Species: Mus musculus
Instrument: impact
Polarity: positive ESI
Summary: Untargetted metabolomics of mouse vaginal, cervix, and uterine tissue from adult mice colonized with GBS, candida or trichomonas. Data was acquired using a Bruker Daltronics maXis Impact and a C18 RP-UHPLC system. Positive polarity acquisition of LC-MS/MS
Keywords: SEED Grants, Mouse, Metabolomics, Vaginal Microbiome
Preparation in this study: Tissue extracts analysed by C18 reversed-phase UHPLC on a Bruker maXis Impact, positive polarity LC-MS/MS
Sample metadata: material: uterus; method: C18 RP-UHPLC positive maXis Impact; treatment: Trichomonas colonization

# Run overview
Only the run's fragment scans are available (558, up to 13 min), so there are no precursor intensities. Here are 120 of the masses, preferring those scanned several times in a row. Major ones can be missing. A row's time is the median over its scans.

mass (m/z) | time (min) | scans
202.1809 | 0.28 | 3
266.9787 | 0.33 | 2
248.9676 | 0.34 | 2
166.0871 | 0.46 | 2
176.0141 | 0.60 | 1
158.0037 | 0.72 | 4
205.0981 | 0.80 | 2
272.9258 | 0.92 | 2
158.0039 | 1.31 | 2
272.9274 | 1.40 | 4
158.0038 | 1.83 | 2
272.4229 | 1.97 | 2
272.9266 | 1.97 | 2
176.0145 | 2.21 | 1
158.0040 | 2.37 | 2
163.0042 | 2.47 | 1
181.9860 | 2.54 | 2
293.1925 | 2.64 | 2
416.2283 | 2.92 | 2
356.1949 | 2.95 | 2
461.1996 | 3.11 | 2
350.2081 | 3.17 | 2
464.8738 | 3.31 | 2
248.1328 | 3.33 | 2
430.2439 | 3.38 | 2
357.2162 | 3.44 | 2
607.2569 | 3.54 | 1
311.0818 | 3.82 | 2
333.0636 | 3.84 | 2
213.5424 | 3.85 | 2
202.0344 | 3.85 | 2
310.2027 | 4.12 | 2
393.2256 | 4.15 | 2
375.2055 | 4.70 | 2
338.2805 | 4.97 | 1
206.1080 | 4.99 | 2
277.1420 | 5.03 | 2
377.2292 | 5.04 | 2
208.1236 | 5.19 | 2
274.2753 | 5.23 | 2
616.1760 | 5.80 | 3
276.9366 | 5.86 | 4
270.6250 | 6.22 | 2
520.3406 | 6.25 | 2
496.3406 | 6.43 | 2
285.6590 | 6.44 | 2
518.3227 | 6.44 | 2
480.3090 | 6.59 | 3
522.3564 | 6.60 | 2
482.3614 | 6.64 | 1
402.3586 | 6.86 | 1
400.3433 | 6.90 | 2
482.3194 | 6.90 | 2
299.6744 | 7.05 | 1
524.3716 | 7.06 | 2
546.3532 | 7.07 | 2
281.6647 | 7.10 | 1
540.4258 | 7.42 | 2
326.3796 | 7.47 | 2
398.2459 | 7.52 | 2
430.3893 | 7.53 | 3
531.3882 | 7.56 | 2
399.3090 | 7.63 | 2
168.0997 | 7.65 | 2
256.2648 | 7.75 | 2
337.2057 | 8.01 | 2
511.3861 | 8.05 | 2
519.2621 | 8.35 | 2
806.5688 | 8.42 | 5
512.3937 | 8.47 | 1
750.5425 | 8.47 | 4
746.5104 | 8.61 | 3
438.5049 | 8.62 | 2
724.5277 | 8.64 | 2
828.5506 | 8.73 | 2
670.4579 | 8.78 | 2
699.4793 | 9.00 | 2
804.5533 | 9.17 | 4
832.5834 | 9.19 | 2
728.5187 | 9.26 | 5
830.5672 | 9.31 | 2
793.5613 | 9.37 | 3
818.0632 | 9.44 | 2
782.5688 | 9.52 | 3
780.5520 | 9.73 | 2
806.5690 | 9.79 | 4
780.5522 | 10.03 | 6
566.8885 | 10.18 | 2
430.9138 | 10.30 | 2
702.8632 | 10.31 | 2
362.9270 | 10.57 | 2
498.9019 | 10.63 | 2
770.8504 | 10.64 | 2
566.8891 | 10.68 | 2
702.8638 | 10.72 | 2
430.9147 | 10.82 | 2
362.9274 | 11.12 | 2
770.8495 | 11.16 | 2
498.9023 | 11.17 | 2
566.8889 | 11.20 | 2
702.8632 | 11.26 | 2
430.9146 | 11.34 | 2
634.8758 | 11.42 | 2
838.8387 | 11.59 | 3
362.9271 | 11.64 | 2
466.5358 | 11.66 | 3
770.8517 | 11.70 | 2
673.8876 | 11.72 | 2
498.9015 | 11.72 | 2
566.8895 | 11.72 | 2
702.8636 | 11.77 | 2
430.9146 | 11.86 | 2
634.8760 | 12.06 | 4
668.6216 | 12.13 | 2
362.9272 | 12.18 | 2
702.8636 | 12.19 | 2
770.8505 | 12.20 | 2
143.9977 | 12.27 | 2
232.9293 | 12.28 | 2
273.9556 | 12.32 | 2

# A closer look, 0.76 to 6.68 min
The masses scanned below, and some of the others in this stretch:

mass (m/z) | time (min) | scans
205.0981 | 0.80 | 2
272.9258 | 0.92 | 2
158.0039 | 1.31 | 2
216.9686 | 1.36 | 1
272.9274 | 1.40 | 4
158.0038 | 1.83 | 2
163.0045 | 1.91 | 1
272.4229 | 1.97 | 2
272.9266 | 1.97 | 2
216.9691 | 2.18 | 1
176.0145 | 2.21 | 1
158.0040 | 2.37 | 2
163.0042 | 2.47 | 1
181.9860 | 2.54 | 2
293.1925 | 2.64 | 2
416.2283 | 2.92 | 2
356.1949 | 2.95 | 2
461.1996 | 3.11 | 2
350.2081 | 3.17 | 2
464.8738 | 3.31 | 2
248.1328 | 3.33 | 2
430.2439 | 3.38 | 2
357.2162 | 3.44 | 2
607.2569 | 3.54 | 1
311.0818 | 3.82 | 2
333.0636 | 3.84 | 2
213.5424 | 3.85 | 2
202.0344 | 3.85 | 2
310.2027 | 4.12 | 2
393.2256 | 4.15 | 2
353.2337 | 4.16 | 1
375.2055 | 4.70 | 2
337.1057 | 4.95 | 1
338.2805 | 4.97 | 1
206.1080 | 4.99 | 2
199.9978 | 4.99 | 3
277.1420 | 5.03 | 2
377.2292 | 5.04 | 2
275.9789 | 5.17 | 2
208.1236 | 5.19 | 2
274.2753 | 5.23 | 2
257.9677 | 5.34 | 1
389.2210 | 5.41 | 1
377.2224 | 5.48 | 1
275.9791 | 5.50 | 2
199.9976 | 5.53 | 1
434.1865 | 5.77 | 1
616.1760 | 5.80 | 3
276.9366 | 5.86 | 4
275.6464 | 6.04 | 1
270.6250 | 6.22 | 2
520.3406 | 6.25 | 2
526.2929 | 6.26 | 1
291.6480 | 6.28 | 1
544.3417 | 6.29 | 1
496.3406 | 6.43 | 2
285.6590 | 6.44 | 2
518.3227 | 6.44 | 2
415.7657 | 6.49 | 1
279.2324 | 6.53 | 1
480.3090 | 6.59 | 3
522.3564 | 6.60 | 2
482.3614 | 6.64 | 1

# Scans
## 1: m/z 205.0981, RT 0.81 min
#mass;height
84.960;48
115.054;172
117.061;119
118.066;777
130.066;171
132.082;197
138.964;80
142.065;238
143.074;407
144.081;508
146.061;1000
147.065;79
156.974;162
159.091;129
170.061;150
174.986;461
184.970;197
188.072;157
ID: Likely formula C11H12N2O2 ([M+H]+, ion C11H13N2O2+).
Assigned peaks: 115.054 C9H7+ loss of C2H6N2O2; 118.066 C8H8N+ loss of C3H5NO2; 130.066 C9H8N+ loss of C2H5NO2; 132.082 C9H10N+ loss of C2H3NO2; 142.065 C10H8N+ loss of CH5NO2; 143.074 C10H9N+•; 144.081 C10H10N+ loss of CH3NO2; 146.061 C9H8NO+ loss of C2H5NO; 159.091 C10H11N2+ loss of CH2O2; 170.061 C11H8NO+ loss of H2O + NH3; 188.072 C11H10NO2+ loss of NH3
Candidates for C11H12N2O2 [M+H]+, with the chance of each: Tryptophan, NC(Cc1c[nH]c2ccccc12)C(=O)O (0.22); not listed (0.78)

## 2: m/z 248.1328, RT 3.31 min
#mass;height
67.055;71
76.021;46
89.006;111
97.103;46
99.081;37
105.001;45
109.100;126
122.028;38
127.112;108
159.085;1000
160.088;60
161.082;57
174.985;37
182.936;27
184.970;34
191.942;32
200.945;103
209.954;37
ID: Composition C11H22NO3S+; not identified further. Likely class: Carboxylic acids and derivatives.
Assigned peaks: 67.055 C5H7+; 76.021 C2H6NS+; 89.006 C3H5OS+; 105.001 C3H5O2S+; 127.112 C8H15O+; 159.085 C8H15OS+ loss of C3H7NO2

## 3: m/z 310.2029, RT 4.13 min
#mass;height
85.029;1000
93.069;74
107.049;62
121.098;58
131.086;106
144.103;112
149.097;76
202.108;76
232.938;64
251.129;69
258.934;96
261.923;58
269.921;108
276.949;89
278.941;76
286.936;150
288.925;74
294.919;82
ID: acylcarnitine; CAR 10:3; C17H27NO4; [M+H]+.
Assigned peaks: 85.029 C4H5O2+; 107.049 C7H7O+; 131.086 C10H11+; 144.103 C7H14NO2+; 149.097 C10H13O+; 202.108 C9H16NO4+; 251.129 C14H19O4+ loss of C3H9N

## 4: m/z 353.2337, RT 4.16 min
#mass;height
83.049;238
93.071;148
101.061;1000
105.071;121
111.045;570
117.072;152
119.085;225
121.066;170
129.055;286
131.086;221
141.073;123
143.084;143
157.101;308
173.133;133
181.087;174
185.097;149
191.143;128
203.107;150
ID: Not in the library, but it fragments like 6-beta-Prostaglandin I1 (CCCCCC(O)C=CC1C(O)CC2OC(CCCCC(=O)O)CC21) offset by -2.0157 = -H2. Formula C20H32O5, [M+H]+. The formula is firmer than the structure.
Assigned peaks: 101.061 C5H9O2+; 105.071 C8H9+; 111.045 C6H7O2+; 119.085 C9H11+; 129.055 C6H9O3+; 131.086 C10H11+; 157.101 C12H13+; 173.133 C13H17+; 185.097 C13H13O+

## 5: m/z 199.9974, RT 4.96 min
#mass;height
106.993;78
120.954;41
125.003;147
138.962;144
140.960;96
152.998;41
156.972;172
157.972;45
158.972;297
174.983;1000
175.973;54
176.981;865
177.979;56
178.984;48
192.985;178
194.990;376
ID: Likely inorganic or metal-containing ion.

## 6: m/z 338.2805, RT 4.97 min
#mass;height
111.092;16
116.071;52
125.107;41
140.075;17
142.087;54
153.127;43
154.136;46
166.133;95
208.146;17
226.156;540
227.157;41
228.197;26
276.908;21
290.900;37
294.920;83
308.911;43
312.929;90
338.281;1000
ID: Ion formula probably C19H36N3O2+.
Assigned peaks: 116.071 C5H10NO2+; 125.107 C7H13N2+; 142.087 C7H12NO2+; 153.127 C10H17O+; 166.133 C9H16N3+; 226.156 C11H20N3O2+; 228.197 C13H26NO2+; 338.281 C19H36N3O2+ (precursor)

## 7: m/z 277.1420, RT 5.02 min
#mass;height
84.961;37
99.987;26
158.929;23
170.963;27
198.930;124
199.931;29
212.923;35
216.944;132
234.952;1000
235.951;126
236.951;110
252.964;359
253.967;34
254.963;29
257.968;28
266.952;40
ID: Likely inorganic or metal-containing ion.

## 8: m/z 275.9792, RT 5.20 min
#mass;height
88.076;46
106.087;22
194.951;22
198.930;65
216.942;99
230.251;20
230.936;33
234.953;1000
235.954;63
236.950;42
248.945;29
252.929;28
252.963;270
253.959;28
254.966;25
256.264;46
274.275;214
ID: Likely inorganic or metal-containing ion.

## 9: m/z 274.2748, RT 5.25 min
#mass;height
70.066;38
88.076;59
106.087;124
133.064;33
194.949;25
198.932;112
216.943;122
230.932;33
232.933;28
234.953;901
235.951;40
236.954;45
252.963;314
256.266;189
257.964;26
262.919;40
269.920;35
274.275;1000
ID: Composition C16H36NO2+; not identified further. Some main peaks are unassigned, so the spectrum may be mixed.

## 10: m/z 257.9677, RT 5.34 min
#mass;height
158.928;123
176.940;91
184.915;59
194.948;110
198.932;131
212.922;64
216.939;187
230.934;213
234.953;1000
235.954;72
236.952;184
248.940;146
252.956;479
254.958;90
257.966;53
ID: Likely inorganic or metal-containing ion.

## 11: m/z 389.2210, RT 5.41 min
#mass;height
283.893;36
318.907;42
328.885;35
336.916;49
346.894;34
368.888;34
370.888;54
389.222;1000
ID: Ion formula probably C23H30N2NaO2+. A better scan would help confirm this.

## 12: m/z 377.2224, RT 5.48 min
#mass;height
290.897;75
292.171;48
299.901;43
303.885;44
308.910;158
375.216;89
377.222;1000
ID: Ion formula probably C24H29N2O2+. A better scan would help confirm this.

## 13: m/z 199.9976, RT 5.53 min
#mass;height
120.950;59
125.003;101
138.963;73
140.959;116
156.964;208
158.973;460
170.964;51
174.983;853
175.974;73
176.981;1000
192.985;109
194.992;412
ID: Likely inorganic or metal-containing ion.

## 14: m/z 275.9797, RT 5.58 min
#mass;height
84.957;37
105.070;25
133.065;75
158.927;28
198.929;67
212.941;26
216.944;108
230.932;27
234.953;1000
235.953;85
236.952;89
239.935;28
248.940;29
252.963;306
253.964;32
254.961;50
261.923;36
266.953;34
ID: Likely inorganic or metal-containing ion.

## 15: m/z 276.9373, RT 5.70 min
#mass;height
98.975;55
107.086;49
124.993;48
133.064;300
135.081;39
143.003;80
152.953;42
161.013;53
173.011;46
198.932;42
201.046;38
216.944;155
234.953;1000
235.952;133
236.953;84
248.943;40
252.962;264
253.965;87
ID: Likely inorganic or metal-containing ion.

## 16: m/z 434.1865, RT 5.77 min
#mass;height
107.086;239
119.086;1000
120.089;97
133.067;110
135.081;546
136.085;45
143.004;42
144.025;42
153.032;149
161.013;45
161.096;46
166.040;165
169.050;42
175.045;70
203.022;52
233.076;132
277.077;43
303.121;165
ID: Unassigned.

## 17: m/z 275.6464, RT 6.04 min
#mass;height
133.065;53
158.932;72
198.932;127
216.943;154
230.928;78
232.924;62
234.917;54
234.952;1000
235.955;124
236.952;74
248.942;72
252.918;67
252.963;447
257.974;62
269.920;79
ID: Likely inorganic or metal-containing ion.

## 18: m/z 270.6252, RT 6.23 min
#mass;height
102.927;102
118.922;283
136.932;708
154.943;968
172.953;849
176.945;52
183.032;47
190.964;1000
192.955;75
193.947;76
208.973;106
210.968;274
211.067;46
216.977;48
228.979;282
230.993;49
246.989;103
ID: Likely inorganic or metal-containing ion.

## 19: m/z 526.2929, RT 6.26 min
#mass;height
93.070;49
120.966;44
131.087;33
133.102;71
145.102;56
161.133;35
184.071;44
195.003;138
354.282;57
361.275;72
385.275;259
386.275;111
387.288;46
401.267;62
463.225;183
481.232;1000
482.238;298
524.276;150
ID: Composition C27H45NO7P+; not identified further. Likely class: Glycerophospholipids. A better scan would help confirm this.
Assigned peaks: 93.070 C7H9+; 133.102 C10H13+; 145.102 C11H13+; 361.275 C23H37O3+; 385.275 C25H37O3+; 387.288 C25H39O3+; 463.225 C25H36O6P+; 481.232 C25H38O7P+ loss of C2H7N

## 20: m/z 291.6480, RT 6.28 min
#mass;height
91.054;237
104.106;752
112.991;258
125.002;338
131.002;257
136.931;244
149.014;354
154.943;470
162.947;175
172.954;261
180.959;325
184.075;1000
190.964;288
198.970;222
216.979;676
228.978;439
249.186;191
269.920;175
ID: Not annotated.

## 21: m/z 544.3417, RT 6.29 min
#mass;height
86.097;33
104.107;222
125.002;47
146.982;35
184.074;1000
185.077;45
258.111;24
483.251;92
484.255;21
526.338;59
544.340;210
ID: Likely the lipid LPC 20:4 (C28H50NO7P, [M+H]+).
Assigned peaks: 104.107 C5H14NO+; 184.074 C5H15NO4P+; 544.340 C28H51NO7P+ (precursor)

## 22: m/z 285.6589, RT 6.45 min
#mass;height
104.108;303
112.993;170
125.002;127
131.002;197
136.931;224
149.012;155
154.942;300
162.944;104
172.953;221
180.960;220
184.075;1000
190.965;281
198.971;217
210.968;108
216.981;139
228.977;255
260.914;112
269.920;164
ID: Likely inorganic or metal-containing ion. A better scan would help confirm this.

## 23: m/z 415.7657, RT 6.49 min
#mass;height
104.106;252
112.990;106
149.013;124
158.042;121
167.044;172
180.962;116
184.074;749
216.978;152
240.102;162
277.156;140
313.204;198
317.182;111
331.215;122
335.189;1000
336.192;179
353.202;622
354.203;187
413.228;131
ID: No annotation.

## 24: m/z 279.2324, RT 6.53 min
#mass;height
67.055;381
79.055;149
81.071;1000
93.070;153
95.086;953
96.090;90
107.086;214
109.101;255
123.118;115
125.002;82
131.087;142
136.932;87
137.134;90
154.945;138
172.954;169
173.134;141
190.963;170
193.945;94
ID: Composition C18H31O2+; not identified further. Likely class: Fatty Acyls.
Assigned peaks: 67.055 C5H7+; 79.055 C6H7+; 81.071 C6H9+; 93.070 C7H9+; 95.086 C7H11+; 107.086 C8H11+; 109.101 C8H13+; 123.118 C9H15+; 137.134 C10H17+

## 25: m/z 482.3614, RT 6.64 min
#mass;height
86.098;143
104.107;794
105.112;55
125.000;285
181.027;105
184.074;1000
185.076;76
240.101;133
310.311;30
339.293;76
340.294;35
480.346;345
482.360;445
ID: Likely the lipid LPC O-16:0 (C24H52NO6P, [M+H]+).
Assigned peaks: 104.107 C5H14NO+; 125.000 C2H6O4P+; 181.027 C5H10O5P+; 184.074 C5H15NO4P+; 482.360 C24H53NO6P+ (precursor)

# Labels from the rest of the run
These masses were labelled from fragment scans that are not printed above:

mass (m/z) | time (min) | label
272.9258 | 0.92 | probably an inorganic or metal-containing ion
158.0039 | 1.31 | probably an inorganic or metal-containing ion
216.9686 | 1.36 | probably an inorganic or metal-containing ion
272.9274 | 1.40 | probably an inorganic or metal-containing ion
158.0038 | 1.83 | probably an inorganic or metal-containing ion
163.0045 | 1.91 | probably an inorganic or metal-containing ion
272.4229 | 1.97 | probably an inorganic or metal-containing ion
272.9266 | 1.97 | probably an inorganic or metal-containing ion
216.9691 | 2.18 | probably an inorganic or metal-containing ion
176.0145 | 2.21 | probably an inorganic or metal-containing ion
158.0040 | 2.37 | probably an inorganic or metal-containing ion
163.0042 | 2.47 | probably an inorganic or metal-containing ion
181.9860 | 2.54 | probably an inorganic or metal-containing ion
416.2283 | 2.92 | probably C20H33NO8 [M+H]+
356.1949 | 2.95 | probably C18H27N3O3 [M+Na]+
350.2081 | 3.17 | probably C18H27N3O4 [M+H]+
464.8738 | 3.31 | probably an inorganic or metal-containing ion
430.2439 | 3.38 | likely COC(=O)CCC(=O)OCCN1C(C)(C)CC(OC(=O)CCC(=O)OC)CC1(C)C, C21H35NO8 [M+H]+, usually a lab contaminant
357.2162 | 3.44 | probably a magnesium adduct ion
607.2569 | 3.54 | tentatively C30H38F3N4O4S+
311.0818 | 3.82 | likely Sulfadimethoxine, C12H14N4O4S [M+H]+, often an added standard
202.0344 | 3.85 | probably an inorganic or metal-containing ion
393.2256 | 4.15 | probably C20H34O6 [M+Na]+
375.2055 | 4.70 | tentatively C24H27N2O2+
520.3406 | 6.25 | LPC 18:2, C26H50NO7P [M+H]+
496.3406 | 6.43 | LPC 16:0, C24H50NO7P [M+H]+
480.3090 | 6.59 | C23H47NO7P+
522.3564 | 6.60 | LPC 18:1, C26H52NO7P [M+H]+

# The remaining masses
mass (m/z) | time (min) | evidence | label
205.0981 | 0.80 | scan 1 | probably C11H12N2O2 [M+H]+
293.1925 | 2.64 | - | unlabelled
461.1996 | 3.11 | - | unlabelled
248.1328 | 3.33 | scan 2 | C11H22NO3S+
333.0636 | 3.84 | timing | probably [M+Na]+ of the molecule that gives 311.0818 (likely Sulfadimethoxine), often an added standard
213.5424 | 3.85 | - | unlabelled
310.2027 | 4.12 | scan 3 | CAR 10:3, C17H27NO4 [M+H]+
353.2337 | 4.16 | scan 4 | probably C20H32O5 [M+H]+
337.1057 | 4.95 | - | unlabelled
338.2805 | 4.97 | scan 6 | tentatively C19H36N3O2+
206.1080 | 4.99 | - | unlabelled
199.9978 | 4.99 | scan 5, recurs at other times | probably an inorganic or metal-containing ion (perhaps background, or a peak's tail)
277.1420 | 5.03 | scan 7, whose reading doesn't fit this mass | unlabelled
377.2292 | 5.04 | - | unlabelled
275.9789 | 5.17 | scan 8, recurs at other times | probably an inorganic or metal-containing ion (perhaps background, or a peak's tail)
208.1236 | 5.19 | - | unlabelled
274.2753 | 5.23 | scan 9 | probably C16H36NO2+ (the spectrum may be mixed)
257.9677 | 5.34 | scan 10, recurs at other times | probably an inorganic or metal-containing ion (perhaps background, or a peak's tail)
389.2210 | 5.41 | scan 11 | tentatively C23H30N2NaO2+
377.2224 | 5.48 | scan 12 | tentatively C24H29N2O2+
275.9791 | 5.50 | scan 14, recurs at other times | probably an inorganic or metal-containing ion (perhaps background, or a peak's tail)
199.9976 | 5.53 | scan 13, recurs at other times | probably an inorganic or metal-containing ion (perhaps background, or a peak's tail)
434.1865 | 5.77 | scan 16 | unlabelled
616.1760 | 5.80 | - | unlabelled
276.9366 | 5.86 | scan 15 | probably an inorganic or metal-containing ion
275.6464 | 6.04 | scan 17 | probably an inorganic or metal-containing ion
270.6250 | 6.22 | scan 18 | probably an inorganic or metal-containing ion
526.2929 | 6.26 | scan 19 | probably C27H45NO7P+
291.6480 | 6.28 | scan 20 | unlabelled
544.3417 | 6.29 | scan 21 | likely LPC 20:4, C28H50NO7P [M+H]+
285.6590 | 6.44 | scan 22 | probably an inorganic or metal-containing ion
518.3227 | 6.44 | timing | probably [M+Na]+ of the molecule that gives 496.3406 (LPC 16:0)
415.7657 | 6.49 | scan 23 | unlabelled
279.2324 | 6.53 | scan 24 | C18H31O2+
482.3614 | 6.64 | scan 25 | likely LPC O-16:0, C24H52NO6P [M+H]+

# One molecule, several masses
- At 3.82 min, 2 masses probably come from one molecule, likely Sulfadimethoxine (C12H14N4O4S), often an added standard: 311.0818 [M+H]+ and 333.0636 [M+Na]+.
- At 6.43 min, 2 masses probably come from one molecule, LPC 16:0 (C24H50NO7P): 496.3406 [M+H]+ and 518.3227 [M+Na]+.